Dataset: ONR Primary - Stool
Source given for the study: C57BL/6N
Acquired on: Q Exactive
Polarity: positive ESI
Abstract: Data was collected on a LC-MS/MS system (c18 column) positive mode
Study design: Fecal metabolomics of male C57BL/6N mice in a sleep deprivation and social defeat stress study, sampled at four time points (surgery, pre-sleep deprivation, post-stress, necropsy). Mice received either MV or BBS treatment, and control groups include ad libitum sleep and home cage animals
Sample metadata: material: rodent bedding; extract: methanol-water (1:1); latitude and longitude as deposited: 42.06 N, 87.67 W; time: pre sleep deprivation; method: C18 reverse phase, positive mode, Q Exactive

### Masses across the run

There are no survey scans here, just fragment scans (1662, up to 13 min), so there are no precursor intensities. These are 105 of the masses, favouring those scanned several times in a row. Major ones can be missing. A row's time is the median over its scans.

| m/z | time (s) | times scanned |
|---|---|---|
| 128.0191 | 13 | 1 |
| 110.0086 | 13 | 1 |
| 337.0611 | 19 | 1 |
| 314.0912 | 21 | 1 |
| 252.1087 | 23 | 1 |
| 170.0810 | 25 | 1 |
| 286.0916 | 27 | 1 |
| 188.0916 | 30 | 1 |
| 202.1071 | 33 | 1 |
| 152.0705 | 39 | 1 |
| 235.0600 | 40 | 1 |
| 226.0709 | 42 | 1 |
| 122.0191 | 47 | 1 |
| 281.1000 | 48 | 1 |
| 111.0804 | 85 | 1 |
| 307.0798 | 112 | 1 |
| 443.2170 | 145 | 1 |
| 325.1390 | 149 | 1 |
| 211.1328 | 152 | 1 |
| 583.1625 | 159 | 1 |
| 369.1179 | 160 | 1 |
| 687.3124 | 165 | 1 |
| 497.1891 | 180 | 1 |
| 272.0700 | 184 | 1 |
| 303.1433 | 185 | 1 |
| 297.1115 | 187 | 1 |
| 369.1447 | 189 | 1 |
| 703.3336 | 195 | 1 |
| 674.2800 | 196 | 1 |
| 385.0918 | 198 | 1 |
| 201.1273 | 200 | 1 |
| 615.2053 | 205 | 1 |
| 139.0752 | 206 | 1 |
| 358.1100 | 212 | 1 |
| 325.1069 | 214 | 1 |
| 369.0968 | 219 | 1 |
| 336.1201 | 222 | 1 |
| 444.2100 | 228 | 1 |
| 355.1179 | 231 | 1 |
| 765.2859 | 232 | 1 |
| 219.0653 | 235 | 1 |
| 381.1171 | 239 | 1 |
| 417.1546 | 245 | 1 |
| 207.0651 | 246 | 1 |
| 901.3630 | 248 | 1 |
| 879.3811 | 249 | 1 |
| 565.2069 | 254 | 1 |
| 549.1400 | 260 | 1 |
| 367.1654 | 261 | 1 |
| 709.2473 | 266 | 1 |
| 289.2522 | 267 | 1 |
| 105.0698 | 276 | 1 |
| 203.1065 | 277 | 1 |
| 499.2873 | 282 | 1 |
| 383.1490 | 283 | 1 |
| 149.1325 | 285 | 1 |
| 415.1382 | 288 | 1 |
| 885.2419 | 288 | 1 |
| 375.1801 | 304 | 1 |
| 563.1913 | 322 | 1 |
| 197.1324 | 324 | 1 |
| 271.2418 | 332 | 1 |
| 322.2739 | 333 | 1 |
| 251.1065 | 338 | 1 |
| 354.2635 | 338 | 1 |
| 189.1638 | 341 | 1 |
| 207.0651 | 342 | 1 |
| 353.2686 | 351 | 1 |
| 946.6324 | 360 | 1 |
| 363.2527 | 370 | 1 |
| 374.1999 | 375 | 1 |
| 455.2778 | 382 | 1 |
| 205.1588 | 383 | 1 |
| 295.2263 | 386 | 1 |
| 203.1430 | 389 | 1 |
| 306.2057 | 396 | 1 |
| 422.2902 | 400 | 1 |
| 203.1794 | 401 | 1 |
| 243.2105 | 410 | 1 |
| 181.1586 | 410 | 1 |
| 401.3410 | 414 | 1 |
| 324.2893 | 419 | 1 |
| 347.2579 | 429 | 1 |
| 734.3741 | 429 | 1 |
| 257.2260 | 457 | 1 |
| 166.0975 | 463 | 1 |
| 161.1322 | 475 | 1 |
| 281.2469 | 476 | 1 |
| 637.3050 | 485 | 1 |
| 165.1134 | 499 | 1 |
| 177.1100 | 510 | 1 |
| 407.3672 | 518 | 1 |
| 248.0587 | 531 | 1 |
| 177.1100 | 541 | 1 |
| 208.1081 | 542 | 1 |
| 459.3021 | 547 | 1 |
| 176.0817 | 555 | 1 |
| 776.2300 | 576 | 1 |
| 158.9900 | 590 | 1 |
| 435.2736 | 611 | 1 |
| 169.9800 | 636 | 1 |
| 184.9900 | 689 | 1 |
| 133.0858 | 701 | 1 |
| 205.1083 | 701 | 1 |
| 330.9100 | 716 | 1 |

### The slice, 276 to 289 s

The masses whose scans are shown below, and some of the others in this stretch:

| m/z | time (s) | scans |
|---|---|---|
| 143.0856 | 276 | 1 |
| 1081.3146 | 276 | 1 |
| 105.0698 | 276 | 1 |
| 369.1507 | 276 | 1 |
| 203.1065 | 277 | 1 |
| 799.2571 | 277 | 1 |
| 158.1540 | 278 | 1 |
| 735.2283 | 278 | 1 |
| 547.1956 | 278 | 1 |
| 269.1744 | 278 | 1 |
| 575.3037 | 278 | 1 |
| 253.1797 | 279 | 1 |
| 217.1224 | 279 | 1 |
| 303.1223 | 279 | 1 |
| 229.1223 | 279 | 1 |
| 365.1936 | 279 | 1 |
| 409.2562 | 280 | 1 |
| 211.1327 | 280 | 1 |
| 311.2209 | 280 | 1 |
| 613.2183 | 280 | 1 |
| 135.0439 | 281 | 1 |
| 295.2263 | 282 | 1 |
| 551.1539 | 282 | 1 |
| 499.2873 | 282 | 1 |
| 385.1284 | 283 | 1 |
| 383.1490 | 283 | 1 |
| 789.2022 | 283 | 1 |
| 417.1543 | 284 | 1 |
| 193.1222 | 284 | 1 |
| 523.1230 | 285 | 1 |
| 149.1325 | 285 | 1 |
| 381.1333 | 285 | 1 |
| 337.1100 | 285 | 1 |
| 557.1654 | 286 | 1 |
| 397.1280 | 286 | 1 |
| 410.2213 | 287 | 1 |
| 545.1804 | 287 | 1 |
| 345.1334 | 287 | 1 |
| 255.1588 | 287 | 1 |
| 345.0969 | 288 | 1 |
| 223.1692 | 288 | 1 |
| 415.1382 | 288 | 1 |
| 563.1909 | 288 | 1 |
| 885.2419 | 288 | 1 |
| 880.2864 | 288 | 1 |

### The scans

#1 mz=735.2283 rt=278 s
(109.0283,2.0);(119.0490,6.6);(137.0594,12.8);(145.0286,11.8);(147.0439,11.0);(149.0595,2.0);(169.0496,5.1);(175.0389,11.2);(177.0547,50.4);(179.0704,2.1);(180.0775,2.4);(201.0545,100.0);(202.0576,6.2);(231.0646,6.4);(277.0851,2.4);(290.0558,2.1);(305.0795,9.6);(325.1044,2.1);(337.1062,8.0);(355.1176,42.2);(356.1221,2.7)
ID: Tentative composition C38H39O15+.
Assigned peaks: 119.0490: C8H7O+ | 137.0594: C8H9O2+ | 145.0286: C9H5O2+ | 147.0439: C9H7O2+ | 169.0496: C8H9O4+ | 175.0389: C10H7O3+ | 177.0547: C10H9O3+ | 201.0545: C12H9O3+ | 231.0646: C13H11O4+ | 337.1062: C20H17O5+ | 355.1176: C20H19O6+

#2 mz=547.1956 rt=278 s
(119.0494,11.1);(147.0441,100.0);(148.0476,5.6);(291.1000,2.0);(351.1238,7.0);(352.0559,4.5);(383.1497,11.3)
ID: Likely formula C31H30O9 ([M+H]+, ion C31H31O9+).
Assigned peaks: 119.0494: C8H7O+ | 147.0441: C9H7O2+ | 351.1238: C21H19O5+ | 383.1497: C22H23O6+

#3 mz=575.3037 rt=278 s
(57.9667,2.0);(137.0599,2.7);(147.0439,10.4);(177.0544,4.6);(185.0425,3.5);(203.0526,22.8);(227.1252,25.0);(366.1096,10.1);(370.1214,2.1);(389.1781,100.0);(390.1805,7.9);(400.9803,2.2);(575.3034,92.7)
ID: Tentative composition C26H48NaO12+.
Assigned peaks: 147.0439: C9H7O2+ | 177.0544: C10H9O3+ | 203.0526: C6H12NaO6+ | 227.1252: C10H20NaO4+ | 389.1781: C16H30NaO9+ | 575.3034: C26H48NaO12+ precursor

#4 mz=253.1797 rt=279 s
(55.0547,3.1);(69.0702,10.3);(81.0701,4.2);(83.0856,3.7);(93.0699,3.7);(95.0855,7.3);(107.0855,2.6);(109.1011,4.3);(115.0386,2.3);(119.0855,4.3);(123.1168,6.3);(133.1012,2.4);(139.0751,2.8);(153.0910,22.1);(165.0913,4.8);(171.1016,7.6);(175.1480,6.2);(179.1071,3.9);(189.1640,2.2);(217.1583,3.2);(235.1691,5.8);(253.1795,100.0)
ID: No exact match. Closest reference: b-Caryophyllene oxide, C=C1CCC2OC2(C)CCC2C1CC2(C)C ([M+H]+ 221.1900), shifted by +31.9898 (+O2). So [M+H]+ of C15H24O3. The scaffold is a hypothesis.
Assigned peaks: 55.0547: C4H7+ | 69.0702: C5H9+ | 81.0701: C6H9+ | 83.0856: C6H11+ | 93.0699: C7H9+ | 95.0855: C7H11+ | 107.0855: C8H11+ | 109.1011: C8H13+ | 115.0386: C5H7O3+ | 119.0855: C9H11+ | 123.1168: C9H15+ | 133.1012: C10H13+ | 139.0751: C8H11O2+ | 153.0910: C9H13O2+ | 165.0913: C10H13O2+ loss of C5H12O | 171.1016: C9H15O3+ loss of C6H10 | 175.1480: C13H19+ loss of C2H6O3 | 179.1071: C11H15O2+ loss of C4H10O | 235.1691: C15H23O2+ loss of H2O | 253.1795: C15H25O3+ precursor

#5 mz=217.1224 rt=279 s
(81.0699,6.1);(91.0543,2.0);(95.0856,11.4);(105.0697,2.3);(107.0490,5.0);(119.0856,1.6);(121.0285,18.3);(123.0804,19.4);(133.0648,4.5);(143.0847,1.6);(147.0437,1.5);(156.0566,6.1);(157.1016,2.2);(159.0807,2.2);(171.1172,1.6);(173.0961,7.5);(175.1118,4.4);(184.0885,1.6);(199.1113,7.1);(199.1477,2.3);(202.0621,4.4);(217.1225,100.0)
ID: The ion is C14H17O2+.
Chance of each structure for C14H16O2 [M+H]+: spiro[3H-chromene-2,1'-cyclohexane]-4-one, O=C1CC2(CCCCC2)Oc2ccccc21: 0.16 | other: 0.84
Assigned peaks: 81.0699: C6H9+ | 91.0543: C7H7+ | 95.0856: C7H11+ | 105.0697: C8H9+ | 107.0490: C7H7O+ | 119.0856: C9H11+ loss of C5H6O2 | 121.0285: C7H5O2+ loss of C7H12 | 123.0804: C8H11O+ loss of C6H6O | 133.0648: C9H9O+ loss of C5H8O | 143.0847: C11H11+ loss of C3H6O2 | 147.0437: C9H7O2+ loss of C5H10 | 156.0566: C11H8O+• | 157.1016: C12H13+ loss of C2H4O2 | 159.0807: C11H11O+ loss of C3H6O | 171.1172: C13H15+ loss of CH2O2 | 173.0961: C12H13O+ loss of C2H4O | 175.1118: C12H15O+ loss of C2H2O | 199.1113: C14H15O+ loss of H2O | 217.1225: C14H17O2+ precursor

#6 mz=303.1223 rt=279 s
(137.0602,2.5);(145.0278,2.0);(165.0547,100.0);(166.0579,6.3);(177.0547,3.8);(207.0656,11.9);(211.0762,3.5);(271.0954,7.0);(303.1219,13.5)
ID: Likely formula C17H18O5 ([M+H]+, ion C17H19O5+).
Assigned peaks: 165.0547: C9H9O3+ | 207.0656: C11H11O4+ loss of C6H8O | 271.0954: C16H15O4+ loss of CH4O | 303.1219: C17H19O5+ precursor

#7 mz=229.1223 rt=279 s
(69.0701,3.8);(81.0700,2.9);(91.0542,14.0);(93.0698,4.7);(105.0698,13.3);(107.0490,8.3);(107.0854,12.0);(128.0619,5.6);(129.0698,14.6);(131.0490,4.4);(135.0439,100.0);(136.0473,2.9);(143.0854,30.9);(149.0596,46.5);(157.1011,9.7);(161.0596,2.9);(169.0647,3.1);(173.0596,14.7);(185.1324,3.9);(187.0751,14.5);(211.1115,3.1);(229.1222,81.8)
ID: The ion is C15H17O2+.
Assigned peaks: 91.0542: C7H7+ | 93.0698: C7H9+ | 105.0698: C8H9+ | 107.0490: C7H7O+ | 107.0854: C8H11+ | 129.0698: C10H9+ | 131.0490: C9H7O+ loss of C6H10O | 135.0439: C8H7O2+ loss of C7H10 | 143.0854: C11H11+ loss of C4H6O2 | 149.0596: C9H9O2+ loss of C6H8 | 157.1011: C12H13+ loss of C3H4O2 | 173.0596: C11H9O2+ loss of C4H8 | 187.0751: C12H11O2+ loss of C3H6 | 229.1222: C15H17O2+ precursor

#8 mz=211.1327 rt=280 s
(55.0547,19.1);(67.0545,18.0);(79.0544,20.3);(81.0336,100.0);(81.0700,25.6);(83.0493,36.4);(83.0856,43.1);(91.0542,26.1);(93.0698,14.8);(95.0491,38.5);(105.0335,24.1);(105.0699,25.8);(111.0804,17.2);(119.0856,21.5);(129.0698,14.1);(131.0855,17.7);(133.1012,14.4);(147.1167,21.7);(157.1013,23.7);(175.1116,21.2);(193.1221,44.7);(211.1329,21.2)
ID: The ion is C12H19O3+.
Chance of each structure for C12H18O3 [M+H]+: 2-furan-octanoic acid, O=C(O)CCCCCCCc1ccco1: 0.47 | other: 0.53
Assigned peaks: 55.0547: C4H7+ | 67.0545: C5H7+ | 79.0544: C6H7+ | 81.0336: C5H5O+ | 81.0700: C6H9+ | 83.0493: C5H7O+ | 83.0856: C6H11+ | 91.0542: C7H7+ | 93.0698: C7H9+ | 95.0491: C6H7O+ | 105.0335: C7H5O+ | 105.0699: C8H9+ | 111.0804: C7H11O+ | 119.0856: C9H11+ loss of C3H8O3 | 129.0698: C10H9+ | 131.0855: C10H11+ | 133.1012: C10H13+ loss of C2H6O3 | 147.1167: C11H15+ loss of CH2O2 + H2O | 157.1013: C12H13+ loss of 3 H2O | 175.1116: C12H15O+ loss of 2 H2O | 193.1221: C12H17O2+ loss of H2O | 211.1329: C12H19O3+ precursor

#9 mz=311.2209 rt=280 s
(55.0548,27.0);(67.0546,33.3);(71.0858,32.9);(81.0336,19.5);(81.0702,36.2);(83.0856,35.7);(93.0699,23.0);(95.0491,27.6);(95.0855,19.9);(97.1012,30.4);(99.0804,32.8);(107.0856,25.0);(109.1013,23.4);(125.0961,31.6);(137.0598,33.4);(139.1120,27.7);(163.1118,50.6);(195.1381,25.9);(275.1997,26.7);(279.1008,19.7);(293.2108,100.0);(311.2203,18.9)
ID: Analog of FA 18:3;O; mass difference +15.9949, +O. Formula C18H30O4, [M+H]+. The link is tentative.
Assigned peaks: 55.0548: C4H7+ | 67.0546: C5H7+ | 71.0858: C5H11+ | 81.0336: C5H5O+ | 81.0702: C6H9+ | 83.0856: C6H11+ | 93.0699: C7H9+ | 95.0491: C6H7O+ | 95.0855: C7H11+ | 97.1012: C7H13+ | 99.0804: C6H11O+ | 107.0856: C8H11+ | 109.1013: C8H13+ | 125.0961: C8H13O+ | 139.1120: C9H15O+ | 163.1118: C11H15O+ | 195.1381: C12H19O2+ | 275.1997: C18H27O2+ loss of 2 H2O | 293.2108: C18H29O3+ loss of H2O | 311.2203: C18H31O4+ precursor

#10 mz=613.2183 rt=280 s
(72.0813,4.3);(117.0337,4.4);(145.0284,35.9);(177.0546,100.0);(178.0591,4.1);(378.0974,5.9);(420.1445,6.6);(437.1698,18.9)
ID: Tentative composition C34H33N2O9+.
Assigned peaks: 72.0813: C4H10N+ | 117.0337: C8H5O+ | 145.0284: C9H5O2+ | 177.0546: C10H9O3+ | 378.0974: C21H16NO6+ | 420.1445: C24H22NO6+ | 437.1698: C24H25N2O6+

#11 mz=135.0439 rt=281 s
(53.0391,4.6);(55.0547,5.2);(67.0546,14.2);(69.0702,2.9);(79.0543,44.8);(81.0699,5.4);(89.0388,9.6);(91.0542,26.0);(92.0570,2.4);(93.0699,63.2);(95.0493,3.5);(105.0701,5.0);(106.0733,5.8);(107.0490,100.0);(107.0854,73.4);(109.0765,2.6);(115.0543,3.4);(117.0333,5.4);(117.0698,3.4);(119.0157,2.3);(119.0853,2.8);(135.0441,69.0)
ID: The ion is C8H7O2+.
Assigned peaks: 53.0391: C4H5+ loss of C4H2O2 | 79.0543: C6H7+ loss of C2O2 | 89.0388: C7H5+ loss of CH2O2 | 91.0542: C7H7+ loss of CO2 | 107.0490: C7H7O+ loss of CO | 117.0333: C8H5O+ loss of H2O | 135.0441: C8H7O2+ precursor

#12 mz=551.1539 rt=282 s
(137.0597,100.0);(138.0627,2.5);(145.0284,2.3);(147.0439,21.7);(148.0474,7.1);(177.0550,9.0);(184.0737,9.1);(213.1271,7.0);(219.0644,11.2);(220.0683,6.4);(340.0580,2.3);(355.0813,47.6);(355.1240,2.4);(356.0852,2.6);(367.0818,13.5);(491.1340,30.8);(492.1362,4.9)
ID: Likely formula C29H26O11 ([M+H]+, ion C29H27O11+).
Assigned peaks: 137.0597: C8H9O2+ | 147.0439: C9H7O2+ | 177.0550: C10H9O3+ | 213.1271: C15H17O+ | 219.0644: C12H11O4+ | 355.0813: C19H15O7+ | 367.0818: C20H15O7+ | 491.1340: C27H23O9+ loss of C2H4O2

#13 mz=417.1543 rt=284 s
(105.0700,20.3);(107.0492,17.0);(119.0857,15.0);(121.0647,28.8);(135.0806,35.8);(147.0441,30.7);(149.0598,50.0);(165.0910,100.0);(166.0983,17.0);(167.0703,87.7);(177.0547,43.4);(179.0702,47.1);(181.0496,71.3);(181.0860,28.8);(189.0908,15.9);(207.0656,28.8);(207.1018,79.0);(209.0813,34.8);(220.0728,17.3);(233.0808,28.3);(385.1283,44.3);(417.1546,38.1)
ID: Tentative composition C22H25O8+.
Assigned peaks: 105.0700: C8H9+ | 107.0492: C7H7O+ | 119.0857: C9H11+ | 121.0647: C8H9O+ | 135.0806: C9H11O+ | 147.0441: C9H7O2+ | 149.0598: C9H9O2+ | 165.0910: C10H13O2+ | 166.0983: C10H14O2+• | 167.0703: C9H11O3+ | 177.0547: C10H9O3+ | 179.0702: C10H11O3+ | 181.0496: C9H9O4+ | 181.0860: C10H13O3+ | 189.0908: C12H13O2+ | 207.0656: C11H11O4+ | 207.1018: C12H15O3+ | 209.0813: C11H13O4+ | 220.0728: C12H12O4+• | 233.0808: C13H13O4+ | 385.1283: C21H21O7+ loss of CH4O | 417.1546: C22H25O8+ precursor

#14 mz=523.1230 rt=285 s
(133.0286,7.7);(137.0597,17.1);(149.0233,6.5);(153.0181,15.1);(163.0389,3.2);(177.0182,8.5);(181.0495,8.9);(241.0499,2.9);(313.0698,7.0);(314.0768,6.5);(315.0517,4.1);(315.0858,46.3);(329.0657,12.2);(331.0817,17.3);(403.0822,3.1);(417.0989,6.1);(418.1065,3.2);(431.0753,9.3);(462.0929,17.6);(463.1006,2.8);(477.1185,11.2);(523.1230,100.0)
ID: Likely formula C27H22O11 ([M+H]+, ion C27H23O11+).
Assigned peaks: 133.0286: C8H5O2+ | 137.0597: C8H9O2+ | 149.0233: C8H5O3+ | 153.0181: C7H5O4+ | 163.0389: C9H7O3+ | 177.0182: C9H5O4+ | 181.0495: C9H9O4+ | 241.0499: C14H9O4+ | 313.0698: C17H13O6+ | 315.0858: C17H15O6+ | 329.0657: C17H13O7+ | 331.0817: C17H15O7+ | 403.0822: C23H15O7+ | 431.0753: C24H15O8+ loss of C3H8O3 | 462.0929: C25H18O9+• | 477.1185: C26H21O9+ loss of CH2O2 | 523.1230: C27H23O11+ precursor

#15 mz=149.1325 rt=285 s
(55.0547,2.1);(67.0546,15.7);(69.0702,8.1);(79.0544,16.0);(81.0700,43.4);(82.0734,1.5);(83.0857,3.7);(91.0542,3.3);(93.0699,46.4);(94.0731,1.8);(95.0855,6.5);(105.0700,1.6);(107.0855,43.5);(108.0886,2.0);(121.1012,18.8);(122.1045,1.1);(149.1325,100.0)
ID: The ion is C11H17+.
Assigned peaks: 55.0547: C4H7+ loss of C7H10 | 67.0546: C5H7+ loss of C6H10 | 69.0702: C5H9+ loss of C6H8 | 79.0544: C6H7+ loss of C5H10 | 81.0700: C6H9+ loss of C5H8 | 83.0857: C6H11+ loss of C5H6 | 91.0542: C7H7+ loss of C4H10 | 93.0699: C7H9+ loss of C4H8 | 95.0855: C7H11+ loss of C4H6 | 107.0855: C8H11+ loss of C3H6 | 121.1012: C9H13+ loss of C2H4 | 149.1325: C11H17+ precursor

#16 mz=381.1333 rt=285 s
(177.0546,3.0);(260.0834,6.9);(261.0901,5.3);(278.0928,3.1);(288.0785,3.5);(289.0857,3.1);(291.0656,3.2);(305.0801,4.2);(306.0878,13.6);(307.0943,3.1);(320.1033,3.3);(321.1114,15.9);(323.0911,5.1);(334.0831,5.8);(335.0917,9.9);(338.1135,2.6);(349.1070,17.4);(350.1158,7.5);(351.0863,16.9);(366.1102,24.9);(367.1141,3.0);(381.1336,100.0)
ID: The ion is C22H21O6+.
Assigned peaks: 177.0546: C10H9O3+ | 260.0834: C18H12O2+• | 261.0901: C18H13O2+ | 278.0928: C18H14O3+• | 288.0785: C19H12O3+• | 289.0857: C19H13O3+ loss of C3H8O3 | 291.0656: C18H11O4+ loss of C4H10O2 | 305.0801: C19H13O4+ loss of C3H8O2 | 306.0878: C19H14O4+• | 320.1033: C20H16O4+• | 321.1114: C20H17O4+ loss of C2H4O2 | 323.0911: C19H15O5+ loss of C3H6O | 334.0831: C20H14O5+• | 335.0917: C20H15O5+ loss of C2H6O | 349.1070: C21H17O5+ loss of CH4O | 350.1158: C21H18O5+• | 351.0863: C20H15O6+ loss of C2H6 | 366.1102: C21H18O6+• | 381.1336: C22H21O6+ precursor

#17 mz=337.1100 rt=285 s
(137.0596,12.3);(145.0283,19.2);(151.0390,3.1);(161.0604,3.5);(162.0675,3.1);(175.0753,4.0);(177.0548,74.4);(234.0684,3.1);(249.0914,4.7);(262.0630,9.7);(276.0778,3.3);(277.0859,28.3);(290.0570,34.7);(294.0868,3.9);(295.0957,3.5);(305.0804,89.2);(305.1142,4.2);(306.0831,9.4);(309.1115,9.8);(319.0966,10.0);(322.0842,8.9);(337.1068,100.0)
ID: Probably not a sample metabolite as such: calcium adduct ion, CaC17H19N3O2+.

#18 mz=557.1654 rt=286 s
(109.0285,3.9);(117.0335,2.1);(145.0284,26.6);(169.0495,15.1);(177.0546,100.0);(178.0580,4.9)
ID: The ion is C28H29O12+. Class: Cinnamic acids and derivatives.
Assigned peaks: 145.0284: C9H5O2+ | 169.0495: C8H9O4+ | 177.0546: C10H9O3+

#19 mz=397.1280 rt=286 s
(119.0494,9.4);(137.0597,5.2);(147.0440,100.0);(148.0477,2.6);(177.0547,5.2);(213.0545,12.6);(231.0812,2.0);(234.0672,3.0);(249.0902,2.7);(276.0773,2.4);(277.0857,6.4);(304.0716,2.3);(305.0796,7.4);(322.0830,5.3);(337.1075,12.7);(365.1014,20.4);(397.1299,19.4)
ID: Likely formula C22H20O7 ([M+H]+, ion C22H21O7+).
Assigned peaks: 119.0494: C8H7O+ | 137.0597: C8H9O2+ | 147.0440: C9H7O2+ | 177.0547: C10H9O3+ | 213.0545: C13H9O3+ | 277.0857: C18H13O3+ | 337.1075: C20H17O5+ loss of C2H4O2 | 365.1014: C21H17O6+ loss of CH4O | 397.1299: C22H21O7+ precursor

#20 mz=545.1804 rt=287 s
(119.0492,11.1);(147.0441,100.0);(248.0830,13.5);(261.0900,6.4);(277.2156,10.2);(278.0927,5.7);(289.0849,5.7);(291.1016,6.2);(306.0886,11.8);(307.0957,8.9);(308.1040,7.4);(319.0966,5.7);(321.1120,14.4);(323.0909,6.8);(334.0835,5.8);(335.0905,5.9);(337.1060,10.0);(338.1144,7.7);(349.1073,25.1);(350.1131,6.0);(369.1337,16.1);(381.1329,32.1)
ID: The ion is C31H29O9+.
Assigned peaks: 119.0492: C8H7O+ | 147.0441: C9H7O2+ | 248.0830: C17H12O2+• | 261.0900: C18H13O2+ | 289.0849: C19H13O3+ | 291.1016: C19H15O3+ | 306.0886: C19H14O4+• | 307.0957: C19H15O4+ | 319.0966: C20H15O4+ | 321.1120: C20H17O4+ | 323.0909: C19H15O5+ | 335.0905: C20H15O5+ | 337.1060: C20H17O5+ | 349.1073: C21H17O5+ | 369.1337: C21H21O6+ | 381.1329: C22H21O6+

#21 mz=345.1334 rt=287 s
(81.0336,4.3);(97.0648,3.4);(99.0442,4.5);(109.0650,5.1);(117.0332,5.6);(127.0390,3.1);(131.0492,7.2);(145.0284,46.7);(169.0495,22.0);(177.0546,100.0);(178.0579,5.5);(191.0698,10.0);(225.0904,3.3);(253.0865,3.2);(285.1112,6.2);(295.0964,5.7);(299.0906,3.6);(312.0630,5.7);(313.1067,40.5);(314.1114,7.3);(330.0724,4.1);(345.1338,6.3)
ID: Likely formula C19H20O6 ([M+H]+, ion C19H21O6+).
Assigned peaks: 81.0336: C5H5O+ | 99.0442: C5H7O2+ | 109.0650: C7H9O+ | 117.0332: C8H5O+ | 131.0492: C9H7O+ | 145.0284: C9H5O2+ | 169.0495: C8H9O4+ | 177.0546: C10H9O3+ | 191.0698: C11H11O3+ | 285.1112: C17H17O4+ loss of C2H4O2 | 295.0964: C18H15O4+ | 313.1067: C18H17O5+ loss of CH4O | 345.1338: C19H21O6+ precursor

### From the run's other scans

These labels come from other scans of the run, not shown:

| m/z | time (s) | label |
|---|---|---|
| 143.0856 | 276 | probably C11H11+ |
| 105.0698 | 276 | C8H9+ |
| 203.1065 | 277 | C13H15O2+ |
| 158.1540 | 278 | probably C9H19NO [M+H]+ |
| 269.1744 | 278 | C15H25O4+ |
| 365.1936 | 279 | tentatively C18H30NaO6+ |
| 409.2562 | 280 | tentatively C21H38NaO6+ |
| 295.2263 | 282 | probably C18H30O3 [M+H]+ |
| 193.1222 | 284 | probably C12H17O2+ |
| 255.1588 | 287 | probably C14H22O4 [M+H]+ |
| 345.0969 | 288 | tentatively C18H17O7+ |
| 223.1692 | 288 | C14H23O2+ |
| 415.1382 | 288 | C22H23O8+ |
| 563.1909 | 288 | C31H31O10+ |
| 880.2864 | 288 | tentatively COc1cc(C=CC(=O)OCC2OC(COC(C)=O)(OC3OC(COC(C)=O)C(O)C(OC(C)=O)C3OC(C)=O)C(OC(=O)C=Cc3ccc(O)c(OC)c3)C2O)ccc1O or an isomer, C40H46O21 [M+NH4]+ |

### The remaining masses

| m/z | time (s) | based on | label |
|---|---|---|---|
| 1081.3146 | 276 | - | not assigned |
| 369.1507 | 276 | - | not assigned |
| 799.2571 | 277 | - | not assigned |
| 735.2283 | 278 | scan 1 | tentatively C38H39O15+ |
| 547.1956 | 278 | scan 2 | probably C31H30O9 [M+H]+ |
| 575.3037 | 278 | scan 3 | tentatively C26H48NaO12+ |
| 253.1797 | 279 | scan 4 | probably C15H24O3 [M+H]+ |
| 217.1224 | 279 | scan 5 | C14H17O2+ |
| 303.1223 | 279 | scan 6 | probably C17H18O5 [M+H]+ |
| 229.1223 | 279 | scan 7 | C15H17O2+ |
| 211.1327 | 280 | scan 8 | C12H19O3+ |
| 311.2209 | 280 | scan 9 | probably C18H30O4 [M+H]+ |
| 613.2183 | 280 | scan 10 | tentatively C34H33N2O9+ |
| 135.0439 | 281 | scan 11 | C8H7O2+ |
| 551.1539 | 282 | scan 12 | probably C29H26O11 [M+H]+ |
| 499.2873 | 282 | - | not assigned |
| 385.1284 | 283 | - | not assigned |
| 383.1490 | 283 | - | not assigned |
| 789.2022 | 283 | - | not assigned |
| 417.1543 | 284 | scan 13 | tentatively C22H25O8+ |
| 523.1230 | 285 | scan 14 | probably C27H22O11 [M+H]+ |
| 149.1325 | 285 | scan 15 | C11H17+ |
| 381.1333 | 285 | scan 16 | C22H21O6+ |
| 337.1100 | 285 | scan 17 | probably a calcium adduct ion |
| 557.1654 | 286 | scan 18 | C28H29O12+ |
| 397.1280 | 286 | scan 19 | probably C22H20O7 [M+H]+ |
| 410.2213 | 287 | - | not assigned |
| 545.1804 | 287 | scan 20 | C31H29O9+ |
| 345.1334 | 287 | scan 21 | probably C19H20O6 [M+H]+ |
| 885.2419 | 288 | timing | probably [M+Na]+ of the molecule that gives 880.2864 (C40H46O21) |

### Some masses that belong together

- At 288 s, 2 masses probably come from one molecule, tentatively COc1cc(C=CC(=O)OCC2OC(COC(C)=O)(OC3OC(COC(C)=O)C(O)C(OC(C)=O)C3OC(C)=O)C(OC(=O)C=Cc3ccc(O)c(OC)c3)C2O)ccc1O or an isomer (C40H46O21): 880.2864 [M+NH4]+ and 885.2419 [M+Na]+.